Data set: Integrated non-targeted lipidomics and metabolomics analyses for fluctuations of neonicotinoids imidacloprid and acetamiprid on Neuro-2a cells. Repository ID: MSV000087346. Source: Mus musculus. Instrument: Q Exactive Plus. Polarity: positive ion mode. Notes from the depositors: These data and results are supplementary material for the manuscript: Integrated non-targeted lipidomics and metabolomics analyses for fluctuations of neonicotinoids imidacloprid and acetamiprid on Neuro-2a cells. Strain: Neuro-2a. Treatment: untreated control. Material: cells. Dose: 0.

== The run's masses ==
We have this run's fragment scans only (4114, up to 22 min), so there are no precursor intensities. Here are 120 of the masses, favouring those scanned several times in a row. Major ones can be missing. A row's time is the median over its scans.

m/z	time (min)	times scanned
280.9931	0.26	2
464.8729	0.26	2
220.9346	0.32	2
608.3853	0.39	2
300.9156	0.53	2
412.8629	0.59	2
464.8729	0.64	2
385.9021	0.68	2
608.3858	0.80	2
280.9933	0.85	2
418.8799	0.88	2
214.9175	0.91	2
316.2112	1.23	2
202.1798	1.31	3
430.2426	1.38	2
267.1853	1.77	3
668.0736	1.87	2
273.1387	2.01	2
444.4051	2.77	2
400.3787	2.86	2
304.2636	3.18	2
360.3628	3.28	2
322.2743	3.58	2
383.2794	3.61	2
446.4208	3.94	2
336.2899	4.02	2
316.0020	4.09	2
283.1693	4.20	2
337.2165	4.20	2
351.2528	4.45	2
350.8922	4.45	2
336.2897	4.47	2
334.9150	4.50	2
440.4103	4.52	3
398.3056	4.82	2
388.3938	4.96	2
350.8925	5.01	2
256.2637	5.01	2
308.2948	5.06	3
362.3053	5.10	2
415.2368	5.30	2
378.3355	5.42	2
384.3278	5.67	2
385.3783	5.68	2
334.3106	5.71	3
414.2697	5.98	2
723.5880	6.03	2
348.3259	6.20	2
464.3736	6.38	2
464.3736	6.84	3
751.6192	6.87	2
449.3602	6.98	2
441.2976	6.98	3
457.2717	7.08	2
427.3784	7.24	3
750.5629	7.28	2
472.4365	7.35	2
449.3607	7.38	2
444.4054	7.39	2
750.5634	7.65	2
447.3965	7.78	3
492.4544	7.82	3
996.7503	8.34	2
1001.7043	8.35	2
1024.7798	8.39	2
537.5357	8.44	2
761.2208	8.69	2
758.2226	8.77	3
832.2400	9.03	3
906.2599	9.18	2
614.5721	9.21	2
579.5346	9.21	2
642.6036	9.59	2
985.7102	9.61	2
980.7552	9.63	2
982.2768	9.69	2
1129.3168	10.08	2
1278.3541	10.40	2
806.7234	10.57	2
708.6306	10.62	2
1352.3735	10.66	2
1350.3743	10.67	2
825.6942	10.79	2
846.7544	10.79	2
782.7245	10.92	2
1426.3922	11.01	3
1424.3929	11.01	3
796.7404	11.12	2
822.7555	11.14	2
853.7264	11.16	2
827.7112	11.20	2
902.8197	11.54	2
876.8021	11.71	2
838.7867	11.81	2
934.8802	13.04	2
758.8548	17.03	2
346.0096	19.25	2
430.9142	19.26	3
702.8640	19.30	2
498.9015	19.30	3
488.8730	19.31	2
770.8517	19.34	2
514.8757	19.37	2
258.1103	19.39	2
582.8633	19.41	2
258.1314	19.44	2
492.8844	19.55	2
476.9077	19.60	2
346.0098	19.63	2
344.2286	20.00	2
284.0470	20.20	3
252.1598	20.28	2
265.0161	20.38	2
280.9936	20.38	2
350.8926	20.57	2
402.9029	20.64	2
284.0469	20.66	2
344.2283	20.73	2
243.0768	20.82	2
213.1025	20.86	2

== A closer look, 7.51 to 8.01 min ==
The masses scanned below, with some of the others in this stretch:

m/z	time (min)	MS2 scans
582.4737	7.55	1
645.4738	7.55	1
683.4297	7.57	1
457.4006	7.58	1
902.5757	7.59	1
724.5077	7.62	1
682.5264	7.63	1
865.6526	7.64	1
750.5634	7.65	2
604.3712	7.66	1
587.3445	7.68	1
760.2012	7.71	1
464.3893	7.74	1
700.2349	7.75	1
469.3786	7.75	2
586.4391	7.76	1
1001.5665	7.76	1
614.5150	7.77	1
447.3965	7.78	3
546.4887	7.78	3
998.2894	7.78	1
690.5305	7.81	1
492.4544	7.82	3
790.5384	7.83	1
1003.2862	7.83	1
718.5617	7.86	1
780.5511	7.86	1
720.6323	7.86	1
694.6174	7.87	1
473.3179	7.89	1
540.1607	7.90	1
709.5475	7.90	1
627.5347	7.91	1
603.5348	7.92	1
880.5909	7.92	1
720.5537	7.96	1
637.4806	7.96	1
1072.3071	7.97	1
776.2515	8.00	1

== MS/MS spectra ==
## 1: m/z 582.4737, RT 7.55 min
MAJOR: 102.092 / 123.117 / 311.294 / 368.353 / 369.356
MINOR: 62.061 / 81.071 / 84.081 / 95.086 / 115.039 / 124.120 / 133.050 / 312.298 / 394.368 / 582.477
The ion is C34H64NO6+. Estimated probability 0.93.
Fragment ions: 81.071 = C6H9+; 102.092 = C5H12NO+; 115.039 = C5H7O3+; 311.294 = C20H39O2+; 368.353 = C23H46NO2+; 394.368 = C25H48NO2+; 582.477 = precursor

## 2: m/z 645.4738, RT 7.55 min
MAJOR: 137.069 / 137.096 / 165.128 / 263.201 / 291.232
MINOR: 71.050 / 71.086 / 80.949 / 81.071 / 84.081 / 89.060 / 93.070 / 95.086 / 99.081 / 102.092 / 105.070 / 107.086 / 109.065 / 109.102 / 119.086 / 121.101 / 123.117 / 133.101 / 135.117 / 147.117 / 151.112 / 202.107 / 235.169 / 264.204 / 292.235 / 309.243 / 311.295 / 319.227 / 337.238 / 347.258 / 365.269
Likely formula C39H64O7 ([M+H]+, ion C39H65O7+). Estimated probability 0.94.
Fragment ions: 71.050 = C4H7O+; 71.086 = C5H11+; 81.071 = C6H9+; 93.070 = C7H9+; 95.086 = C7H11+; 99.081 = C6H11O+; 105.070 = C8H9+; 107.086 = C8H11+; 109.065 = C7H9O+; 109.102 = C8H13+; 121.101 = C9H13+; 133.101 = C10H13+; 137.096 = C9H13O+; 165.128 = C11H17O+; 235.169 = C15H23O2+; 263.201 = C17H27O2+; 291.232 = C19H31O2+; 309.243 = C19H33O3+; 319.227 = C20H31O3+; 337.238 = C20H33O4+; 347.258 = C22H35O3+; 365.269 = C22H37O4+

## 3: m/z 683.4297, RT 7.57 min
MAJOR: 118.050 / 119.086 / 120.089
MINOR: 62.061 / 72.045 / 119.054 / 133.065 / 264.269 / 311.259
Appears at about the same time as scan 2, and together they fit one molecule, C39H64O7, as [M+H]+ there and [M+K]+ here. That would make the ion C39H64KO7+.

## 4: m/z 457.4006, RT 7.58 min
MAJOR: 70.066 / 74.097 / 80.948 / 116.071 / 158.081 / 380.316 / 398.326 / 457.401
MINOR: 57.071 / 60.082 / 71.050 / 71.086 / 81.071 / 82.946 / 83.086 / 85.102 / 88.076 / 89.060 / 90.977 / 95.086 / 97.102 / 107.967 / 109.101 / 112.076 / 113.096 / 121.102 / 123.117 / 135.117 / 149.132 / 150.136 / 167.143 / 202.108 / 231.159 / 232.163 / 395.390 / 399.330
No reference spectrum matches. Candidate ion formulas, none certain: C26H53N2O4+, score 0.41. Fragments with one fitting formula: 149.132 C11H17+, 135.117 C10H15+, 121.102 C9H13+, 116.071 C5H10NO2+, 113.096 C7H13O+, 112.076 C6H10NO+, 109.101 C8H13+, 97.102 C7H13+, 95.086 C7H11+, 89.060 C4H9O2+, 88.076 C4H10NO+, 85.102 C6H13+, 83.086 C6H11+, 81.071 C6H9+, 74.097 C4H12N+, 71.086 C5H11+, 71.050 C4H7O+, 70.066 C4H8N+, 60.082 C3H10N+, 57.071 C4H9+. Commonly read as 70.066 (proline immonium), though other structures fit.

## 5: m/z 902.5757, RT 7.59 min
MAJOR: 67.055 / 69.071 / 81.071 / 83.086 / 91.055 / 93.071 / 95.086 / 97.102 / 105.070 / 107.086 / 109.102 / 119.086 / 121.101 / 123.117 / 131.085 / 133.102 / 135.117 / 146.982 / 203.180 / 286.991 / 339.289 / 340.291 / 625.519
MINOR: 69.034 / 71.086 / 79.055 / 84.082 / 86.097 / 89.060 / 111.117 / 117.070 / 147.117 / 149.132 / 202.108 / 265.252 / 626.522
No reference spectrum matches. No formula scored well. Fragments with one fitting formula: 149.132 C11H17+, 147.117 C11H15+, 135.117 C10H15+, 133.102 C10H13+, 131.085 C10H11+, 121.101 C9H13+, 119.086 C9H11+, 117.070 C9H9+, 111.117 C8H15+, 109.102 C8H13+, 107.086 C8H11+, 105.070 C8H9+, 97.102 C7H13+, 95.086 C7H11+, 93.071 C7H9+, 91.055 C7H7+, 89.060 C4H9O2+, 86.097 C5H12N+, 84.082 C5H10N+, 83.086 C6H11+, 81.071 C6H9+, 79.055 C6H7+, 71.086 C5H11+, 69.071 C5H9+, 69.034 C4H5O+, 67.055 C5H7+. Commonly read as 91.055 (benzyl or tropylium), though other structures fit.

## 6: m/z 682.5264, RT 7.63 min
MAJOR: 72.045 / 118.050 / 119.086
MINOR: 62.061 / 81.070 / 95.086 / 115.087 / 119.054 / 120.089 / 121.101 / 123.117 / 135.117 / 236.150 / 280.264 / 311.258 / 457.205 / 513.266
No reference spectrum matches. Candidate ion formulas, none certain: C39H72NO8+, score 0.69. Top candidate: [M+H]+ of C39H71NO8. Under C39H72NO8+: assigned ions: 119.086 C9H11+, 118.050 C4H8NO3+, 72.045 C3H6NO+, 62.061 C2H8NO+.

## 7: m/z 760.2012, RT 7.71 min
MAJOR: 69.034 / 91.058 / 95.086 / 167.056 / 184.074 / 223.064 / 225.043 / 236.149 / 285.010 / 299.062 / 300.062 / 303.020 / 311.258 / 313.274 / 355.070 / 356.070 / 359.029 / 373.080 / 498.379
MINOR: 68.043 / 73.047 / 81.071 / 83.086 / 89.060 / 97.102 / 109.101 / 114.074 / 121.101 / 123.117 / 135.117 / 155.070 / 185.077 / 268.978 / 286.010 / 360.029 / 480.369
Likely siloxane background ion. Estimated probability 0.95.

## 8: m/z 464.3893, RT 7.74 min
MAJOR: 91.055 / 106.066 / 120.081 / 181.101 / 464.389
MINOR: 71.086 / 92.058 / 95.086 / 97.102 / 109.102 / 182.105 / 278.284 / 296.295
The ion is C32H50NO+. Estimated probability 1.00.
Fragment ions: 91.055 = C7H7+; 106.066 = C7H8N+; 120.081 = C8H10N+; 181.101 = C14H13+; 464.389 = precursor

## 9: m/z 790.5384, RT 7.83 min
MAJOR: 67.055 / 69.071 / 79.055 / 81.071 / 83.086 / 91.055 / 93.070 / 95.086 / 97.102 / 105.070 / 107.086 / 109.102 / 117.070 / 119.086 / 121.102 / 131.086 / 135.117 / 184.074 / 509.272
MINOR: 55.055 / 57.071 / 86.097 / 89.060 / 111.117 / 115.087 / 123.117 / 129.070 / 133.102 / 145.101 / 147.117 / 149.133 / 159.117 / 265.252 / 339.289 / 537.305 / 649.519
The ion is C45H77NO8P+. Estimated probability 1.00. Likely class: Glycerophospholipids.
Fragment ions: 55.055 = C4H7+; 57.071 = C4H9+; 67.055 = C5H7+; 69.071 = C5H9+; 79.055 = C6H7+; 81.071 = C6H9+; 83.086 = C6H11+; 86.097 = C5H12N+; 91.055 = C7H7+; 93.070 = C7H9+; 95.086 = C7H11+; 97.102 = C7H13+; 105.070 = C8H9+; 107.086 = C8H11+; 109.102 = C8H13+; 111.117 = C8H15+; 117.070 = C9H9+; 119.086 = C9H11+; 121.102 = C9H13+; 129.070 = C10H9+; 131.086 = C10H11+; 133.102 = C10H13+; 135.117 = C10H15+; 145.101 = C11H13+; 147.117 = C11H15+; 149.133 = C11H17+; 159.117 = C12H15+; 184.074 = C5H15NO4P+

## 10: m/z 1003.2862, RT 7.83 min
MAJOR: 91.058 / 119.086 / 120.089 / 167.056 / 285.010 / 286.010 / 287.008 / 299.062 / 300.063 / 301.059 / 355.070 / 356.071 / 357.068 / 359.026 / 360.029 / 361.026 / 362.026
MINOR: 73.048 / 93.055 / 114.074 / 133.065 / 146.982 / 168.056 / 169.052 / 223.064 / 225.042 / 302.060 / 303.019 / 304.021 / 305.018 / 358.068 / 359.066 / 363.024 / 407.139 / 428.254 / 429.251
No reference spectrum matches. No formula scored well. Fragments with one fitting formula: 168.056 C10H6N3+, 119.086 C9H11+, 93.055 C3H9O3+.

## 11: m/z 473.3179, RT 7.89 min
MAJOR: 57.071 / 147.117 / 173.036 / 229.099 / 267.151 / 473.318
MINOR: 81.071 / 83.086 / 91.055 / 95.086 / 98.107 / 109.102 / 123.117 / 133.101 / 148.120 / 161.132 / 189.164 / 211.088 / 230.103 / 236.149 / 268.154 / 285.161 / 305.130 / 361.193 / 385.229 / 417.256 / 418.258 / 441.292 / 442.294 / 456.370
Likely formula C29H45O3P ([M+H]+, ion C29H46O3P+). Estimated probability 0.96. Likely class: Benzene and substituted derivatives.
Fragment ions: 57.071 = C4H9+; 133.101 = C10H13+; 147.117 = C11H15+; 161.132 = C12H17+; 173.036 = C7H10O3P+; 189.164 = C14H21+; 229.099 = C11H18O3P+; 305.130 = C17H22O3P+; 361.193 = C21H30O3P+; 417.256 = C25H38O3P+ (loss of C4H8); 473.318 = precursor

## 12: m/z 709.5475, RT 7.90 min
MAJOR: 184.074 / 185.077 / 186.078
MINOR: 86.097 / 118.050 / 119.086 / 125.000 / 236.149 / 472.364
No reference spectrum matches. Candidate ion formulas, none certain: C37H78N2O8P+, score 0.35. Fragments with one fitting formula: 118.050 C4H8NO3+, 86.097 C5H12N+.

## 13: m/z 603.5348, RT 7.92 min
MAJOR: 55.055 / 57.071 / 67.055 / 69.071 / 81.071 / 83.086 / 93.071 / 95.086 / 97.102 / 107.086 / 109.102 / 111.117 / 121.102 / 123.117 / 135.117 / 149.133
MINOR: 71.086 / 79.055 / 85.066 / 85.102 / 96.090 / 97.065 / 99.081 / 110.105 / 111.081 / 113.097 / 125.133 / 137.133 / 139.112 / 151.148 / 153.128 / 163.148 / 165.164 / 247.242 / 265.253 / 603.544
The ion is C39H71O4+. Estimated probability 1.00. Likely class: Glycerolipids.
Fragment ions: 55.055 = C4H7+; 57.071 = C4H9+; 67.055 = C5H7+; 69.071 = C5H9+; 71.086 = C5H11+; 79.055 = C6H7+; 81.071 = C6H9+; 83.086 = C6H11+; 85.066 = C5H9O+; 85.102 = C6H13+; 93.071 = C7H9+; 95.086 = C7H11+; 97.065 = C6H9O+; 97.102 = C7H13+; 99.081 = C6H11O+; 107.086 = C8H11+; 109.102 = C8H13+; 111.081 = C7H11O+; 111.117 = C8H15+; 113.097 = C7H13O+; 121.102 = C9H13+; 125.133 = C9H17+; 135.117 = C10H15+; 137.133 = C10H17+; 139.112 = C9H15O+; 149.133 = C11H17+; 151.148 = C11H19+; 153.128 = C10H17O+; 163.148 = C12H19+; 165.164 = C12H21+; 247.242 = C18H31+; 265.253 = C18H33O+; 603.544 = precursor

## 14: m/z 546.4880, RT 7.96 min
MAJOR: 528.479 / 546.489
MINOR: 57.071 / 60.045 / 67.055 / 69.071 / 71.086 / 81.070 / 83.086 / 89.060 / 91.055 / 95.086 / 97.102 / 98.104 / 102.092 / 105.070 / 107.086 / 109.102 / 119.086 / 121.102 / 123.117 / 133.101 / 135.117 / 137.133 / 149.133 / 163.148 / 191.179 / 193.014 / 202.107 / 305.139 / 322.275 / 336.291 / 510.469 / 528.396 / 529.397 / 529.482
Best ion formula, uncertain: C35H64NO3+. Estimated probability 0.80.
Fragment ions: 57.071 = C4H9+; 60.045 = C2H6NO+; 67.055 = C5H7+; 69.071 = C5H9+; 71.086 = C5H11+; 81.070 = C6H9+; 83.086 = C6H11+; 91.055 = C7H7+; 95.086 = C7H11+; 97.102 = C7H13+; 102.092 = C5H12NO+; 105.070 = C8H9+; 107.086 = C8H11+; 109.102 = C8H13+; 119.086 = C9H11+; 121.102 = C9H13+; 133.101 = C10H13+; 135.117 = C10H15+; 137.133 = C10H17+; 149.133 = C11H17+; 163.148 = C12H19+; 322.275 = C20H36NO2+; 336.291 = C21H38NO2+; 510.469 = C35H60NO+ (loss of 2 H2O); 528.479 = C35H62NO2+ (loss of H2O); 546.489 = precursor

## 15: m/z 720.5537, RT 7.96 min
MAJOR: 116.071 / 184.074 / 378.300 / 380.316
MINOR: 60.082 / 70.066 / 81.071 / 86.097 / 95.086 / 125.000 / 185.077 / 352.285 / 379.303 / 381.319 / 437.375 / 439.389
[M+H]+ of PC 31:0, C39H78NO8P (rule-based lipid annotation).
Fragment ions: 60.082 = C3H10N+; 70.066 = C4H8N+; 86.097 = C5H12N+; 116.071 = C5H10NO2+; 184.074 = C5H15NO4P+; 378.300 = C23H40NO3+; 380.316 = C23H42NO3+

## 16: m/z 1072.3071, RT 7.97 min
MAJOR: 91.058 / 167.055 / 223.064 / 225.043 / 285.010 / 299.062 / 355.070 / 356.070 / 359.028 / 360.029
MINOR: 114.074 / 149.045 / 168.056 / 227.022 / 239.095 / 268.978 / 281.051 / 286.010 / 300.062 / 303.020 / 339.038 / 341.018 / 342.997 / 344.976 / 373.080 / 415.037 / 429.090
Likely siloxane background ion. Estimated probability 0.95.

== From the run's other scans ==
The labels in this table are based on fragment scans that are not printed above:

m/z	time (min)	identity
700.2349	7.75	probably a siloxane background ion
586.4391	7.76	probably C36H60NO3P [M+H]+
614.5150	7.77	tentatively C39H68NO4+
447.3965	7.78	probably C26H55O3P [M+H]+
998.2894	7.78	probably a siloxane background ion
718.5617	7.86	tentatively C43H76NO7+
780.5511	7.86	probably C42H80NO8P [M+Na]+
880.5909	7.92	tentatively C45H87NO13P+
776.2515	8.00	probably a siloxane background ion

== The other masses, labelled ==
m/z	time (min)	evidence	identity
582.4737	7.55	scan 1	C34H64NO6+
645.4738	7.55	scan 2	probably C39H64O7 [M+H]+
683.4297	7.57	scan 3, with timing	probably [M+K]+ of the molecule that gives 645.4738 (C39H64O7)
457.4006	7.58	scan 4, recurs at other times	unassigned (perhaps background, or a peak's tail)
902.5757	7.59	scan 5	unassigned
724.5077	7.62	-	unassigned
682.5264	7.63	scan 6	unassigned
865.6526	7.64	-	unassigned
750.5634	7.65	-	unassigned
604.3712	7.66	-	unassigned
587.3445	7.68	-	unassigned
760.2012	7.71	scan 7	probably a siloxane background ion
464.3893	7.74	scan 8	C32H50NO+
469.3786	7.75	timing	probably [M+Na]+ of the molecule that gives 447.3965 (C26H55O3P)
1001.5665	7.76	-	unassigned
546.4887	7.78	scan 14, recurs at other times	tentatively C35H64NO3+ (perhaps background, or a peak's tail)
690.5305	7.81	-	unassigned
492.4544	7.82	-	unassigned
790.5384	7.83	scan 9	C45H77NO8P+
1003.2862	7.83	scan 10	unassigned
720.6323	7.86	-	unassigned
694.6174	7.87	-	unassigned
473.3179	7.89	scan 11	probably C29H45O3P [M+H]+
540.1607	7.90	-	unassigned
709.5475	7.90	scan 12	unassigned
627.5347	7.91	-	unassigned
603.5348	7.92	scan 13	C39H71O4+
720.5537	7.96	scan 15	PC 31:0, C39H78NO8P [M+H]+
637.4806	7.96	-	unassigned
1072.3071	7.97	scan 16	probably a siloxane background ion

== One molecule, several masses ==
- At 7.55 min, 2 masses probably come from one molecule, C39H64O7: 645.4738 [M+H]+ and 683.4297 [M+K]+.
- At 7.78 min, 2 masses probably come from one molecule, C26H55O3P: 447.3965 [M+H]+ and 469.3786 [M+Na]+.